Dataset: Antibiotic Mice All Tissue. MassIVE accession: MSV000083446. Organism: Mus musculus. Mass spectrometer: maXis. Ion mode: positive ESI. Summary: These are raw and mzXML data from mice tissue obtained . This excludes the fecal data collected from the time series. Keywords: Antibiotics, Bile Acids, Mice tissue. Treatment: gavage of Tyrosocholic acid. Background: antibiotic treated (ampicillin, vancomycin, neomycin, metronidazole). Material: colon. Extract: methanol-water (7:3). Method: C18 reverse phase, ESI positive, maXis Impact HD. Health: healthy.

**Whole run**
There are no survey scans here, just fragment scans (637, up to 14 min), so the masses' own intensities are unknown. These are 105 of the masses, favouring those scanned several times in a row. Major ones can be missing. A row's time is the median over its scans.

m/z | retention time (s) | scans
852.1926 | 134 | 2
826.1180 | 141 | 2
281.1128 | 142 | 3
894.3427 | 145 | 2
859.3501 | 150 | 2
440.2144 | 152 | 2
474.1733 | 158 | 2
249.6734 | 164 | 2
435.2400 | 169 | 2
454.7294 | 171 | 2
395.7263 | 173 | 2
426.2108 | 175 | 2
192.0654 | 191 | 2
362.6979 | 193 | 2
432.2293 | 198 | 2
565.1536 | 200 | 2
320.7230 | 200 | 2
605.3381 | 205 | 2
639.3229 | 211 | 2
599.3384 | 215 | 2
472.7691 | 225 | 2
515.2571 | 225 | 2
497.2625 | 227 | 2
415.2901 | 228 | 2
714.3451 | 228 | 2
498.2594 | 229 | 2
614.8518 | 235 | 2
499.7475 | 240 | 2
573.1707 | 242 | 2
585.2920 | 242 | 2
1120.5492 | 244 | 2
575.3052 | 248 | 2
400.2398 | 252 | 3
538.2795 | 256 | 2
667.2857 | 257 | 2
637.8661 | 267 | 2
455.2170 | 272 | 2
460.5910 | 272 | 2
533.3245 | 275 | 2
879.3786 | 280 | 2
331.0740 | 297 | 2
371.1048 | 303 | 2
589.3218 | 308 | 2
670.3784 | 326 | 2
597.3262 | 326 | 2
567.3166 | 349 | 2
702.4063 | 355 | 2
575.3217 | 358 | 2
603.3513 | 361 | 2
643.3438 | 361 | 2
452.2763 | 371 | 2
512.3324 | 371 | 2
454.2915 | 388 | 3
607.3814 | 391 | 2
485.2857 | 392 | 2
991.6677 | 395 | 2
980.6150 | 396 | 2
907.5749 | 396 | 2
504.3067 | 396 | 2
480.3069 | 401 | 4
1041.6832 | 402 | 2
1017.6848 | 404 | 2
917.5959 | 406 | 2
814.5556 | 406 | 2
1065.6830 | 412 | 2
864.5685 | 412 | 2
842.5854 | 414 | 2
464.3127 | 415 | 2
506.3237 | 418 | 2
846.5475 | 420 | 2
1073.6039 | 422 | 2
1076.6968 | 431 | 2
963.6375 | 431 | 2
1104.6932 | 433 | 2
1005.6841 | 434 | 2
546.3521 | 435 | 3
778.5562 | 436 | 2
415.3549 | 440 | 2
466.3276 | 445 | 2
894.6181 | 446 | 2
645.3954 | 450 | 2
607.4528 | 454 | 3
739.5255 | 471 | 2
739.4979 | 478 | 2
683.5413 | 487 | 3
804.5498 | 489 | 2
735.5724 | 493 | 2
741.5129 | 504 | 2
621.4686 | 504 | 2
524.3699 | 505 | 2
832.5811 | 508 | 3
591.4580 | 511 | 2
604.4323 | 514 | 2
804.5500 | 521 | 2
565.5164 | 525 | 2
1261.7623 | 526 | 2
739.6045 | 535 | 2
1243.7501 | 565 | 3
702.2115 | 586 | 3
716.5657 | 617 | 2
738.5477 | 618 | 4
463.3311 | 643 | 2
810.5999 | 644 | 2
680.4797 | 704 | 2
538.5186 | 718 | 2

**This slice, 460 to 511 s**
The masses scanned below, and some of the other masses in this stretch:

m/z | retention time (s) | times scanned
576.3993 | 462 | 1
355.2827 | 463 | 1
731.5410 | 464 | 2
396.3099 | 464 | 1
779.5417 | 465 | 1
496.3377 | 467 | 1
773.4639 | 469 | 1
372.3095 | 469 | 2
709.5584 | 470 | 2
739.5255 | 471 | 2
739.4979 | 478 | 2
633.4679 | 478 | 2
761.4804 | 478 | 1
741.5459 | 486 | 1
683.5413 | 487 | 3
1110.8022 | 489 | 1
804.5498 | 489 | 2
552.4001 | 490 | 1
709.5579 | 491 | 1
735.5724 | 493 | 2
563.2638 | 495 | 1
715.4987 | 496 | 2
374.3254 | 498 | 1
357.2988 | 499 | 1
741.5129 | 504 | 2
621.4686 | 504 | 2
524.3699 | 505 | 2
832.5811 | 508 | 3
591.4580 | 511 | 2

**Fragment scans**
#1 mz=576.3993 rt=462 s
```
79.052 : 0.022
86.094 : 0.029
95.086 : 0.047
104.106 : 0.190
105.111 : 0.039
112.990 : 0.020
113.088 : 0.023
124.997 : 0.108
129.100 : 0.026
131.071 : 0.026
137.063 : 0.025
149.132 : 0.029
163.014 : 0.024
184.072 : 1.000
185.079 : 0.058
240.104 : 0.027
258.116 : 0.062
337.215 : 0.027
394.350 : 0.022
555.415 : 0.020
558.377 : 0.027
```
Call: lysophosphatidylcholine; LPC 22:2; C30H58NO7P; [M+H]+. The chain is known only by its carbons and double bonds.
Peak assignments: 184.072 C5H15NO4P+ | 104.106 C5H14NO+ | 95.086 C7H11+

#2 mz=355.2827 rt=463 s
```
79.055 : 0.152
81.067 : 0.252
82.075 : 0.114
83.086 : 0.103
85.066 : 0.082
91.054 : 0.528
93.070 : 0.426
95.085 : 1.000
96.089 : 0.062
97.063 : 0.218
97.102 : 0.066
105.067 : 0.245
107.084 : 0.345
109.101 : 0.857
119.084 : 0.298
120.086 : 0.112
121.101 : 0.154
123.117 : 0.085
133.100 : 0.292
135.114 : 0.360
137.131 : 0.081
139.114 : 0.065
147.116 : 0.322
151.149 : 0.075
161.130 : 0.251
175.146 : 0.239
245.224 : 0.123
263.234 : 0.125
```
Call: Ion C21H39O4+, likely [M+H]+ of C21H38O4; structure open. Likely class: Fatty Acyls.
Peak assignments: 263.234 C18H31O+ (loss of C3H8O3) | 245.224 C18H29+ | 147.116 C11H15+ | 137.131 C10H17+ | 133.100 C10H13+ | 123.117 C9H15+ | 121.101 C9H13+ | 109.101 C8H13+ | 107.084 C8H11+ | 95.085 C7H11+ | 93.070 C7H9+ | 91.054 C7H7+

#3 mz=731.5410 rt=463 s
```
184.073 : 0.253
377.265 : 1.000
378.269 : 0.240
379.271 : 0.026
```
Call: Elutes with scan 2, and together they fit one molecule, C21H38O4, as [M+H]+ there and [2M+Na]+ here. The ion is then C42H76NaO8+.

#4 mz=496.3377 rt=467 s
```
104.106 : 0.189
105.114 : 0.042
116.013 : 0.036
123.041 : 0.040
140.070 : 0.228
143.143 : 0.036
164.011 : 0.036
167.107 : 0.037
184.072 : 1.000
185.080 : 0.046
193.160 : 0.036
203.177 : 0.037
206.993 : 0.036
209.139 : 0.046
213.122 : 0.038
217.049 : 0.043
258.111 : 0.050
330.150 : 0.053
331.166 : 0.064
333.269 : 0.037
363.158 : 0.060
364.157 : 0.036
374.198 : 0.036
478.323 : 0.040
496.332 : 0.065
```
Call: lysophosphatidylcholine; LPC 16:0; C24H50NO7P; [M+H]+. Branching and the place of the chain on the backbone are not determined.
Peak assignments: 496.332 C24H51NO7P+ (precursor) | 185.080 C9H13O4+ | 184.072 C5H15NO4P+ | 140.070 C7H10NO2+ | 104.106 C5H14NO+

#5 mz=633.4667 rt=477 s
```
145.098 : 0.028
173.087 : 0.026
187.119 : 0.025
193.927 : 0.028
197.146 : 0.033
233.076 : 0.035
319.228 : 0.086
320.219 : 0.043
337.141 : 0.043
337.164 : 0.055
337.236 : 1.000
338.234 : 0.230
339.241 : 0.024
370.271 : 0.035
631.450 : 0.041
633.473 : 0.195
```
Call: Ion formula probably C36H66NaO7+.
Peak assignments: 633.473 C36H66NaO7+ (precursor) | 337.236 C20H33O4+
Chance of each structure for C36H66O7 [M+Na]+: CCCCCC=CCC(O)C(O)CCCCCCCC(=O)OC(CCCCCCCC(=O)O)C(O)CC=CCCCCC (in silico) (6%) | CCCCCC=CCC(O)C(O)CCCCCCCC(=O)OC(CC=CCCCCC)C(O)CCCCCCCC(=O)O (in silico) (3%) | CCCCCCC(O)CC=CCCCCCCC(O)C(=O)OC(CCCCCCC=CCC(O)CCCCCC)C(=O)O (in silico) (3%) | something else (88%)

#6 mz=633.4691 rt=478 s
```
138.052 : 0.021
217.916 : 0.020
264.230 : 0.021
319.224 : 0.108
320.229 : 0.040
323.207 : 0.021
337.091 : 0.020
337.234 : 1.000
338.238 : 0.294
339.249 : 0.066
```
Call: Ion formula probably C36H66NaO7+. This scan alone may not settle the call.
Peak assignments: 339.249 C18H36NaO4+

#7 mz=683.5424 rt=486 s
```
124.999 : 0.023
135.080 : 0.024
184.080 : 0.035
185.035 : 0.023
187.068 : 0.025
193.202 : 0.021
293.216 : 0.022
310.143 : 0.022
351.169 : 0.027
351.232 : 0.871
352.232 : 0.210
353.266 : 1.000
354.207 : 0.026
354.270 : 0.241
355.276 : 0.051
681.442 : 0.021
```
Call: Ion formula C38H76NaO8+; adduct and structure open.

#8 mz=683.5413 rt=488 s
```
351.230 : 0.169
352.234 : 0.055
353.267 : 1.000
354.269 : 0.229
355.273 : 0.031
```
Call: Ion formula C38H76NaO8+; adduct and structure open.

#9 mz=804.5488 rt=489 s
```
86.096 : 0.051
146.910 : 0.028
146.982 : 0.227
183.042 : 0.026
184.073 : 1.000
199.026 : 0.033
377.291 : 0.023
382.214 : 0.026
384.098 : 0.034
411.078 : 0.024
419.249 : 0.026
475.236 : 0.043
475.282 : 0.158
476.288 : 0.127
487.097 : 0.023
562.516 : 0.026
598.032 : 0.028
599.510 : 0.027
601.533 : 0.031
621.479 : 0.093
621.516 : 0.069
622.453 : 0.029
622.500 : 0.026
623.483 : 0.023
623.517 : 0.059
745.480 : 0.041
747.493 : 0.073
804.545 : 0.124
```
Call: Ion C46H79NO8P+, likely [M+H]+ of C46H78NO8P; structure open.
Peak assignments: 804.545 C46H79NO8P+ (precursor) | 747.493 C43H72O8P+ (loss of C3H7N) | 745.480 C43H70O8P+ (loss of C3H9N) | 623.517 C45H67O+ | 476.288 C27H43NO4P+ | 184.073 C5H15NO4P+ | 86.096 C5H12N+

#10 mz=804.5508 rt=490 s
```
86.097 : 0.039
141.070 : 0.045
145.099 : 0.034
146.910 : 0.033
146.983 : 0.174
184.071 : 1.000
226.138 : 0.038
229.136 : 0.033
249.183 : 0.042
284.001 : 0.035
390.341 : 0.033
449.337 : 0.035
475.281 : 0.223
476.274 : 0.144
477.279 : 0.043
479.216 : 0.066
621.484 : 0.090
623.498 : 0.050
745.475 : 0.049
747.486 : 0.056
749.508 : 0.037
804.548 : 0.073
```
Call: Ion C46H79NO8P+, likely [M+H]+ of C46H78NO8P; structure open. Likely class: Glycerophospholipids.
Peak assignments: 804.548 C46H79NO8P+ (precursor) | 745.475 C43H70O8P+ (loss of C3H9N) | 479.216 C25H36O7P+ | 476.274 C23H43NO7P+ | 475.281 C24H44O7P+ | 249.183 C16H25O2+ | 146.983 C4H4O4P+ | 141.070 C11H9+

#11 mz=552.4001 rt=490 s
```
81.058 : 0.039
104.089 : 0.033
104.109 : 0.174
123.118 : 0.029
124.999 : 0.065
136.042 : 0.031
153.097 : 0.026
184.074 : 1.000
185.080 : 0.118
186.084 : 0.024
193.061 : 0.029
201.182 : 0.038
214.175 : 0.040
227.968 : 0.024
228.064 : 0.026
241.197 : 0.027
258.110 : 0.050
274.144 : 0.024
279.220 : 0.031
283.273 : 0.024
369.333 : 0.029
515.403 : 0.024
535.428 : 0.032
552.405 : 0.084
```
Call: Ion C28H59NO7P+, likely [M+H]+ of C28H58NO7P; structure open.
Peak assignments: 552.405 C28H59NO7P+ (precursor) | 124.999 C2H6O4P+

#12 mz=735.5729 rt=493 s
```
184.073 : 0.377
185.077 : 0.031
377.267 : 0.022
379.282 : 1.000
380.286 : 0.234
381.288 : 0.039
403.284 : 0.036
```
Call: Formula candidates: C42H80NaO8+, score 0.26; C39H79N2O10+, score 0.08.

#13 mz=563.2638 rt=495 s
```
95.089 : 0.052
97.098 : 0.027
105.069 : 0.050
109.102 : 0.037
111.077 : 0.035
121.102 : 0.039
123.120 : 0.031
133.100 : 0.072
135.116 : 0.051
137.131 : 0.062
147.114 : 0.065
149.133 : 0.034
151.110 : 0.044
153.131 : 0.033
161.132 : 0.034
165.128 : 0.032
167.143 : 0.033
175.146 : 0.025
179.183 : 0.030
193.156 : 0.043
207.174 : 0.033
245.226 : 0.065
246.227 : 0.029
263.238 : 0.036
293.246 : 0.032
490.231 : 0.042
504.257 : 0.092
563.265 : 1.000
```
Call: Low-mass fragments fit 167.143 C11H19O+, 161.132 C12H17+, 137.131 C10H17+, 135.116 C10H15+, 133.100 C10H13+, 109.102 C8H13+, 105.069 C8H9+.

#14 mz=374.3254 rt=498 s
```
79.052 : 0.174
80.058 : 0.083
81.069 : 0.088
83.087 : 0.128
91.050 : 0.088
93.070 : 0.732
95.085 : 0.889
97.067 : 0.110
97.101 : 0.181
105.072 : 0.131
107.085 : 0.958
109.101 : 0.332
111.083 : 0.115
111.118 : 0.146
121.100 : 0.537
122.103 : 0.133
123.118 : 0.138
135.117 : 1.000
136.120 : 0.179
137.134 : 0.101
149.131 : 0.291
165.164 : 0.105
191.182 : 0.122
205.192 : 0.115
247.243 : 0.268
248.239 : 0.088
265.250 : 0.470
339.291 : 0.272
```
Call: Likely the lipid MG 18:1 (C21H40O4, [M+NH4]+).
Peak assignments: 265.250 C18H33O+ | 149.131 C11H17+ | 135.117 C10H15+ | 121.100 C9H13+ | 109.101 C8H13+ | 107.085 C8H11+ | 97.101 C7H13+ | 95.085 C7H11+ | 93.070 C7H9+ | 81.069 C6H9+

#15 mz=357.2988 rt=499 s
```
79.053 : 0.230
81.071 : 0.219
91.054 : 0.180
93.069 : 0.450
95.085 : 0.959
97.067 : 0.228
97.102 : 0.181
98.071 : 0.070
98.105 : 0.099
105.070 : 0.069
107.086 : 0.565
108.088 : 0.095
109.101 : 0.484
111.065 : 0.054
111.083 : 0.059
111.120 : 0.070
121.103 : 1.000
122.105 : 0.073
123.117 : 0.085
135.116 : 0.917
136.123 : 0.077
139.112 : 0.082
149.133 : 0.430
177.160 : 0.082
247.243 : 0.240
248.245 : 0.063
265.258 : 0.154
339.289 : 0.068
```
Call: Comes out with scan 14, and the two masses fit one molecule, C21H40O4, as [M+NH4]+ there and [M+H]+ here. The ion is then C21H41O4+.
Peak assignments: 339.289 C21H39O3+ (loss of H2O) | 149.133 C11H17+ | 135.116 C10H15+ | 109.101 C8H13+ | 105.070 C8H9+ | 95.085 C7H11+ | 93.069 C7H9+ | 91.054 C7H7+ | 79.053 C6H7+

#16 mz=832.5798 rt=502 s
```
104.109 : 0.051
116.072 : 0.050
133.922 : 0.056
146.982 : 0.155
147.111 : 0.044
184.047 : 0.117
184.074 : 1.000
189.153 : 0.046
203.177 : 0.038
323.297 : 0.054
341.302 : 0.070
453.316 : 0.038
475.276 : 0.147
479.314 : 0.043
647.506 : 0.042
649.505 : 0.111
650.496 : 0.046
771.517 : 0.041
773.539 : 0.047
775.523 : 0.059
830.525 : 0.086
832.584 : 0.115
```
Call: Ion C48H83NO8P+, likely [M+H]+ of C48H82NO8P; structure open. Likely class: Glycerophospholipids.
Peak assignments: 832.584 C48H83NO8P+ (precursor) | 775.523 C45H76O8P+ (loss of C3H7N) | 479.314 C31H43O4+ | 341.302 C21H41O3+

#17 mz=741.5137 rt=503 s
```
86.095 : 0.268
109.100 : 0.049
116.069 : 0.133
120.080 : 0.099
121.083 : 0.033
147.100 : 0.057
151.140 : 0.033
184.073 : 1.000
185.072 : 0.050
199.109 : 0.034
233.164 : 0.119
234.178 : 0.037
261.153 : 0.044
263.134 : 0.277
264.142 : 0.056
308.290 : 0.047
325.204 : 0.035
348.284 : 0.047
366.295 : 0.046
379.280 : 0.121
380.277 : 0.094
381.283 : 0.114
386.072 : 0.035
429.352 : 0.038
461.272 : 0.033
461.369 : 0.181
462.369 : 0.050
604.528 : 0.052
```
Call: Ion formula probably C40H74N2O8P+. This scan alone may not settle the call.
Peak assignments: 604.528 C38H70NO4+ (loss of C2H4NO4P) | 462.369 C25H53NO4P+ | 380.277 C22H38NO4+ | 233.164 C14H21N2O+ | 184.073 C5H15NO4P+ | 147.100 C7H15O3+ | 120.080 C8H10N+ | 116.069 C5H10NO2+ | 109.100 C8H13+ | 86.095 C5H12N+

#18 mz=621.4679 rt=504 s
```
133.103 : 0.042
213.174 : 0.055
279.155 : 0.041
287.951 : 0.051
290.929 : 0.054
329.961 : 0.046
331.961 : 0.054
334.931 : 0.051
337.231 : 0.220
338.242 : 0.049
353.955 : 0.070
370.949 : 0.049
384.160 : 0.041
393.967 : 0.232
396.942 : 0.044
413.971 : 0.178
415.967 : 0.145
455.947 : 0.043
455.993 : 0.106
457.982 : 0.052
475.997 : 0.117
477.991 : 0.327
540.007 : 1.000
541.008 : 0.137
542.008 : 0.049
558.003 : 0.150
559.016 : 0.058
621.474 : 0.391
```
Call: Ion formula probably C35H66NaO7+. This scan alone may not settle the call. Much of the strong signal is not assigned to this ion.

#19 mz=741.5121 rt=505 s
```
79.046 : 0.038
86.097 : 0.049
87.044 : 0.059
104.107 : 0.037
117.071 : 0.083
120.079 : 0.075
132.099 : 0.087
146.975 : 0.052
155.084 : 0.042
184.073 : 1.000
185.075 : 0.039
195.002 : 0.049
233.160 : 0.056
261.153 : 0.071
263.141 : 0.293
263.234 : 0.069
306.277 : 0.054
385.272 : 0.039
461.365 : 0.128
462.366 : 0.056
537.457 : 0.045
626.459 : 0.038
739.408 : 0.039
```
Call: Ion formula probably C40H74N2O8P+. This scan alone may not settle the call.
Peak assignments: 306.277 C20H36NO+ | 184.073 C5H15NO4P+ | 155.084 C12H11+ | 87.044 C4H7O2+

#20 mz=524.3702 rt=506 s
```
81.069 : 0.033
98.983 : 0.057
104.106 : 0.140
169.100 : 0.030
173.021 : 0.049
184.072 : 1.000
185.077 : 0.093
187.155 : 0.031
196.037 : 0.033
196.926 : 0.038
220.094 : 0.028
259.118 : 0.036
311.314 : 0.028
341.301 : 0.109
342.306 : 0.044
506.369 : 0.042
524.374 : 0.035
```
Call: lysophosphatidylcholine; LPC 18:0; C26H54NO7P; [M+H]+.
Peak assignments: 524.374 C26H55NO7P+ (precursor) | 341.301 C21H41O3+ (loss of C5H14NO4P) | 184.072 C5H15NO4P+ | 173.021 C3H10O6P+ | 104.106 C5H14NO+ | 98.983 H4O4P+

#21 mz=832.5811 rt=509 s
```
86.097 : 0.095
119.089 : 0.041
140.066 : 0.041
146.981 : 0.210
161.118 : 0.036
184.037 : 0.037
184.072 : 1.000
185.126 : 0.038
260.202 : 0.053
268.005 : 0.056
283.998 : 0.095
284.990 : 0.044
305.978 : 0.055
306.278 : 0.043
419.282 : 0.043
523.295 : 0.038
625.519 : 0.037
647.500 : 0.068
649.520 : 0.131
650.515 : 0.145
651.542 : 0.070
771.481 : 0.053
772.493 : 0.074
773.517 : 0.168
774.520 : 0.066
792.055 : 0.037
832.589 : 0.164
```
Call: Likely the lipid PC 40:7 (C48H82NO8P, [M+H]+).
Peak assignments: 832.589 C48H83NO8P+ (precursor) | 651.542 C40H76O4P+ (loss of C8H7NO4) | 649.520 C46H67NO+• | 306.278 C20H36NO+ | 184.072 C5H15NO4P+ | 86.097 C5H12N+

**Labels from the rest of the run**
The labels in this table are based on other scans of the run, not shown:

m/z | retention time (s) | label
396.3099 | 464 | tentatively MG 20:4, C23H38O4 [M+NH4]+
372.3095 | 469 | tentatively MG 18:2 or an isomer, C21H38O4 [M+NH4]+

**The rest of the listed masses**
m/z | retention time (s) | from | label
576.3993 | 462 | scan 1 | LPC 22:2, C30H58NO7P [M+H]+
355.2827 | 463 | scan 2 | probably C21H38O4 [M+H]+
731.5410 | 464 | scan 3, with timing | probably [2M+Na]+ of the molecule that gives 355.2827 (C21H38O4)
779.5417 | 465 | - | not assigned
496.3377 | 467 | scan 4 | LPC 16:0, C24H50NO7P [M+H]+
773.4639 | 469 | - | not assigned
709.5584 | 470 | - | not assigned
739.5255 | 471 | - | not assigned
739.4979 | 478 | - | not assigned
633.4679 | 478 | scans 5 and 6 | tentatively C36H66NaO7+
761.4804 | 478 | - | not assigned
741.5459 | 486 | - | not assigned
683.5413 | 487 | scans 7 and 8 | probably C38H76NaO8+
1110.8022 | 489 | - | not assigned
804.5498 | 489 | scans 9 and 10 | probably C46H78NO8P [M+H]+
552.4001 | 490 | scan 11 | probably C28H58NO7P [M+H]+
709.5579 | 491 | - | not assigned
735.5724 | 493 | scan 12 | not assigned
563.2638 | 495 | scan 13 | not assigned
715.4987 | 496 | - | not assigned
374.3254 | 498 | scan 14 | likely MG 18:1, C21H40O4 [M+NH4]+
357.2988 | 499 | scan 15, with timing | probably [M+H]+ of the molecule that gives 374.3254 (likely MG 18:1)
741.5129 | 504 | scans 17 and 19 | tentatively C40H74N2O8P+
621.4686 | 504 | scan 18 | tentatively C35H66NaO7+ (the spectrum may be mixed)
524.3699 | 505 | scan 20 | LPC 18:0, C26H54NO7P [M+H]+
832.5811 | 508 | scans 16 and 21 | likely PC 40:7, C48H82NO8P [M+H]+
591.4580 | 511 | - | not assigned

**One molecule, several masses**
- At 463 s, 2 masses probably come from one molecule, C21H38O4: 355.2827 [M+H]+ and 731.5410 [2M+Na]+.
- At 498 s, 2 masses probably come from one molecule, likely MG 18:1 (C21H40O4): 374.3254 [M+NH4]+ and 357.2988 [M+H]+.